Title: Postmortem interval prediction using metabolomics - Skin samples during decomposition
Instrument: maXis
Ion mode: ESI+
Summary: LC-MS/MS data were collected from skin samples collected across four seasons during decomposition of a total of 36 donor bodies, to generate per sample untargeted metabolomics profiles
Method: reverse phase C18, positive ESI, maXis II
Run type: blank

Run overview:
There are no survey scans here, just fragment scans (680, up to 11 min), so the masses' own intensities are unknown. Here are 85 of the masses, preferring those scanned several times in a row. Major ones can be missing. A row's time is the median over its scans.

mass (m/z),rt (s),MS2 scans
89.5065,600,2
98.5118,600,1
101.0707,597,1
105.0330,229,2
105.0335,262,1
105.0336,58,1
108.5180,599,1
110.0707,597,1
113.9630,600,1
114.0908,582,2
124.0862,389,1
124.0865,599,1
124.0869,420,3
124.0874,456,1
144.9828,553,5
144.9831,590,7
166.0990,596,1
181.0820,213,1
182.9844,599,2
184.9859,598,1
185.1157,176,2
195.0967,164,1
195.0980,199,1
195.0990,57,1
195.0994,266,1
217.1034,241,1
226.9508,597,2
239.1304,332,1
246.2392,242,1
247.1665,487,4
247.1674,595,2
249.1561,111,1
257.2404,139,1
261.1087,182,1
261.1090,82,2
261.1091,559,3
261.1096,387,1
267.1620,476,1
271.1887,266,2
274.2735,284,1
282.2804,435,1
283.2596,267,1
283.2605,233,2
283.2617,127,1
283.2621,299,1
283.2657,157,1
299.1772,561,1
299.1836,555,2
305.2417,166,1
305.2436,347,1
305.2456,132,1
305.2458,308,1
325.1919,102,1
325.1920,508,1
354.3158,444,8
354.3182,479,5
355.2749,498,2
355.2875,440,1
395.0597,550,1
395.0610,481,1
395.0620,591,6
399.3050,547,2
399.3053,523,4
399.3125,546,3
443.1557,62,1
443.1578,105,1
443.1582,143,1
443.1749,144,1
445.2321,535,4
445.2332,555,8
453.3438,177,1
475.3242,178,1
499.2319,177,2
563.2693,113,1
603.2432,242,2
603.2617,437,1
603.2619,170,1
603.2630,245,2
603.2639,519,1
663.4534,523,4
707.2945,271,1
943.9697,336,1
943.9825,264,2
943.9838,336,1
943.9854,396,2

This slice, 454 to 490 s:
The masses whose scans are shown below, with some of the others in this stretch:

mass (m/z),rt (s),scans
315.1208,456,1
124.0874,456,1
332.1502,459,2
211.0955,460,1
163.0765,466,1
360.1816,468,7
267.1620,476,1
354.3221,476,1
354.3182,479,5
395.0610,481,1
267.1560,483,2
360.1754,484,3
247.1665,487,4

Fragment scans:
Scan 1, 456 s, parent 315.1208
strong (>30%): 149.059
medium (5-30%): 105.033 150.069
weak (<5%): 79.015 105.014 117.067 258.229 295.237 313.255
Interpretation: [M+H]+ of C18H18O5, probably Diethylene glycol dibenzoate, O=C(OCCOCCOC(=O)c1ccccc1)c1ccccc1. This scan alone may not settle the call. Estimated probability 0.71.
Possible structures for C18H18O5 [M+H]+ (probability):
- 0.71 Diethylene glycol dibenzoate, O=C(OCCOCCOC(=O)c1ccccc1)c1ccccc1
- 0.29 something else
Peaks:
- m/z 105.033 C7H5O+ benzoyl
- m/z 149.059 C9H9O2+ (piece *CCOC(=O)c1ccccc1)

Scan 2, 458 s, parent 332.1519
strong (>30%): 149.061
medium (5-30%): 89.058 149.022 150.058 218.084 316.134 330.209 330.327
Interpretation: Tentative composition C18H22NO5+. This scan alone may not settle the call. Estimated probability 0.84.
Possible structures for C18H18O5 [M+NH4]+ (probability):
- 0.29 Diethylene glycol dibenzoate, O=C(OCCOCCOC(=O)c1ccccc1)c1ccccc1
- 0.71 something else
Peaks:
- m/z 149.022 C8H5O3+
- m/z 149.061 C9H9O2+
- m/z 218.084 C12H12NO3+

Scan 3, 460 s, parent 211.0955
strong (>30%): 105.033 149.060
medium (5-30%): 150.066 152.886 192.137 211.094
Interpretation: [M+H]+ of C11H14O4, probably 2-(2-Hydroxyethoxy)ethyl benzoate, O=C(OCCOCCO)c1ccccc1. Estimated probability 0.75.
Possible structures for C11H14O4 [M+H]+ (probability):
- 0.75 2-(2-Hydroxyethoxy)ethyl benzoate, O=C(OCCOCCO)c1ccccc1
- 0.25 something else
Peaks:
- m/z 105.033 C7H5O+ benzoyl
- m/z 149.060 C9H9O2+ (piece *CCOC(=O)c1ccccc1)

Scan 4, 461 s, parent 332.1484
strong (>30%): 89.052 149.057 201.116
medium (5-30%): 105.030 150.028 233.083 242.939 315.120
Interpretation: Ion formula C18H22NO5+; adduct and structure open. This scan alone may not settle the call. Some main peaks are unassigned, so the spectrum may be mixed.

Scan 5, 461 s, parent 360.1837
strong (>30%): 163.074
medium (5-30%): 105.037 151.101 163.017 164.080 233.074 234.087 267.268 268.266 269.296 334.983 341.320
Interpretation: [M+NH4]+ of C20H22O5; probably Di(propylene glycol) dibenzoate, CC(COCC(C)OC(=O)c1ccccc1)OC(=O)c1ccccc1 or a near isomer. This scan alone may not settle the call. Estimated probability 0.76.
Possible structures for C20H22O5 [M+NH4]+ (probability):
- 0.42 Di(propylene glycol) dibenzoate, CC(COCC(C)OC(=O)c1ccccc1)OC(=O)c1ccccc1
- 0.17 2-(2-benzoyloxypropoxy)propyl benzoate, CC(COC(=O)c1ccccc1)OCC(C)OC(=O)c1ccccc1
- 0.09 2-(1-benzoyloxypropan-2-yloxy)propyl benzoate, CC(COC(=O)c1ccccc1)OC(C)COC(=O)c1ccccc1
- 0.07 3-(3-benzoyloxypropoxy)propyl benzoate, O=C(OCCCOCCCOC(=O)c1ccccc1)c1ccccc1
- 0.25 something else
Peaks:
- m/z 163.074 C10H11O2+

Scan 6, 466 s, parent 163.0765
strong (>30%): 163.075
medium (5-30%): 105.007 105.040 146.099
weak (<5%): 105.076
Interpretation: Tentative composition C10H11O2+. This scan alone may not settle the call.

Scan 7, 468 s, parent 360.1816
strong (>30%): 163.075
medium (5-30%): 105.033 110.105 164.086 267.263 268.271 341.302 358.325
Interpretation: Tentative composition C20H26NO5+. Estimated probability 0.73.
Peaks:
- m/z 105.033 C7H5O+
- m/z 163.075 C10H11O2+

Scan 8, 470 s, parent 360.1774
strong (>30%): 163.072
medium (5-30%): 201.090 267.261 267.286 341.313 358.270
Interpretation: Ion formula C20H26NO5+; adduct and structure open. This scan alone may not settle the call. Some main peaks are unassigned, so the spectrum may be mixed.

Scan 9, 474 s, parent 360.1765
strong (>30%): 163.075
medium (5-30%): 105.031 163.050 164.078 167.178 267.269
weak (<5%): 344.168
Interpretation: [M+NH4]+ of C20H22O5; probably Di(propylene glycol) dibenzoate, CC(COCC(C)OC(=O)c1ccccc1)OC(=O)c1ccccc1 or a near isomer. Estimated probability 0.79. Likely class: Benzene and substituted derivatives. This scan alone may not settle the call.
Possible structures for C20H22O5 [M+NH4]+ (probability):
- 0.46 Di(propylene glycol) dibenzoate, CC(COCC(C)OC(=O)c1ccccc1)OC(=O)c1ccccc1
- 0.19 2-(2-benzoyloxypropoxy)propyl benzoate, CC(COC(=O)c1ccccc1)OCC(C)OC(=O)c1ccccc1
- 0.09 2-(1-benzoyloxypropan-2-yloxy)propyl benzoate, CC(COC(=O)c1ccccc1)OC(C)COC(=O)c1ccccc1
- 0.08 3-(3-benzoyloxypropoxy)propyl benzoate, O=C(OCCCOCCCOC(=O)c1ccccc1)c1ccccc1
- 0.18 something else
Peaks:
- m/z 163.075 C10H11O2+

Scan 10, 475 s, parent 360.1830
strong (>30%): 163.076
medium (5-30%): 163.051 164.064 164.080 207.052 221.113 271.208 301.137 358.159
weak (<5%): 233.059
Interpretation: Ion formula C20H26NO5+; adduct and structure open. This scan alone may not settle the call. Estimated probability 0.95.
Peaks:
- m/z 163.076 C10H11O2+

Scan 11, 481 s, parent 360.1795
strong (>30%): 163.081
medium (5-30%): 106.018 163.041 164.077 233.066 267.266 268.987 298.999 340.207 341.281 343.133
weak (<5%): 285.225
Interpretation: Ion formula C20H26NO5+; adduct and structure open. This scan alone may not settle the call. Some main peaks are unassigned, so the spectrum may be mixed.

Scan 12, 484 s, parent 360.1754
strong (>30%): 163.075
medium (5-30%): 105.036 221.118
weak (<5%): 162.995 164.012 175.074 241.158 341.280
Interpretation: Tentatively Di(propylene glycol) dibenzoate, CC(COCC(C)OC(=O)c1ccccc1)OC(=O)c1ccccc1 or a related isomer (C20H22O5, [M+NH4]+). Estimated probability 0.62.
Possible structures for C20H22O5 [M+NH4]+ (probability):
- 0.14 Di(propylene glycol) dibenzoate, CC(COCC(C)OC(=O)c1ccccc1)OC(=O)c1ccccc1
- 0.10 2-(2-benzoyloxypropoxy)propyl benzoate, CC(COC(=O)c1ccccc1)OCC(C)OC(=O)c1ccccc1
- 0.08 2-(1-benzoyloxypropan-2-yloxy)propyl benzoate, CC(COC(=O)c1ccccc1)OC(C)COC(=O)c1ccccc1
- 0.07 3-(3-benzoyloxypropoxy)propyl benzoate, O=C(OCCCOCCCOC(=O)c1ccccc1)c1ccccc1
- 0.61 something else
Peaks:
- m/z 163.075 C10H11O2+
- m/z 221.118 C13H17O3+

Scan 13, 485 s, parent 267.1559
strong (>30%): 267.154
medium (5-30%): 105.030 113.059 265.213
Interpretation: Tentatively Brassylic acid, O=C(O)CCCCCCCCCCCC(=O)O or a related isomer (C13H24O4, [M+Na]+). This scan alone may not settle the call. Estimated probability 0.51.
Possible structures for C13H24O4 [M+Na]+ (probability):
- 0.36 Brassylic acid, O=C(O)CCCCCCCCCCCC(=O)O
- 0.03 7-Megastigmene-3,5,6,9-tetraol, CC(O)C=CC1(O)C(C)(C)CC(O)CC1(C)O
- 0.61 something else
Peaks:
- m/z 105.030 C5H6NaO+
- m/z 267.154 C13H24NaO4+ precursor

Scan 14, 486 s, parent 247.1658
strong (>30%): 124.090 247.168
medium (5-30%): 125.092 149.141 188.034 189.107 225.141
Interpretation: Ion formula C12H19N6+; adduct and structure open. This scan alone may not settle the call.

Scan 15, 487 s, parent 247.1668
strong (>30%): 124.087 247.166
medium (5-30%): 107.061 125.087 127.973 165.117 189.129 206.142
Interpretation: Tentative composition C12H19N6+. Estimated probability 0.74.
Peaks:
- m/z 107.061 C6H7N2+
- m/z 124.087 C6H10N3+
- m/z 206.142 C10H16N5+ (loss of C2H3N)
- m/z 247.166 C12H19N6+ precursor

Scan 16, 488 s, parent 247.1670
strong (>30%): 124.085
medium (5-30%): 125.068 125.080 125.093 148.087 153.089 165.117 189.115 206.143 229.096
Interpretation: Ion formula C12H19N6+; adduct and structure open. This scan alone may not settle the call. Some main peaks are unassigned, so the spectrum may be mixed.

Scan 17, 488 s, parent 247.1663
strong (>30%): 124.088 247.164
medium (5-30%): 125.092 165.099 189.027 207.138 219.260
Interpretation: Ion formula C12H19N6+; adduct and structure open. This scan alone may not settle the call. Estimated probability 0.96.
Peaks:
- m/z 124.088 C6H10N3+
- m/z 207.138 C9H15N6+ (loss of C3H4)

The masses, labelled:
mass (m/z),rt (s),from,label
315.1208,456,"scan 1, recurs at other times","likely Diethylene glycol dibenzoate, C18H18O5 [M+H]+, usually a lab contaminant (perhaps background, or a peak's tail)"
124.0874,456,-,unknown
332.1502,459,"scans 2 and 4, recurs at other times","tentatively C18H22NO5+ (perhaps background, or a peak's tail)"
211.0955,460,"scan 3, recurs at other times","likely 2-(2-Hydroxyethoxy)ethyl benzoate, C11H14O4 [M+H]+, usually a lab contaminant (perhaps background, or a peak's tail)"
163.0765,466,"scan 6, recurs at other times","tentatively C10H11O2+ (perhaps background, or a peak's tail)"
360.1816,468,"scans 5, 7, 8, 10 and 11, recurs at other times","likely Di(propylene glycol) dibenzoate or an isomer, C20H22O5 [M+NH4]+, usually a lab contaminant (perhaps background, or a peak's tail)"
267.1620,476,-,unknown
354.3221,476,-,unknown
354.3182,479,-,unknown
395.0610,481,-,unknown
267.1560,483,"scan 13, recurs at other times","tentatively Brassylic acid or an isomer, C13H24O4 [M+Na]+, usually a lab contaminant (perhaps background, or a peak's tail)"
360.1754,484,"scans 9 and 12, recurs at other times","likely Di(propylene glycol) dibenzoate or an isomer, C20H22O5 [M+NH4]+, usually a lab contaminant (perhaps background, or a peak's tail)"
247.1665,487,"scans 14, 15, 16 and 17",probably C12H19N6+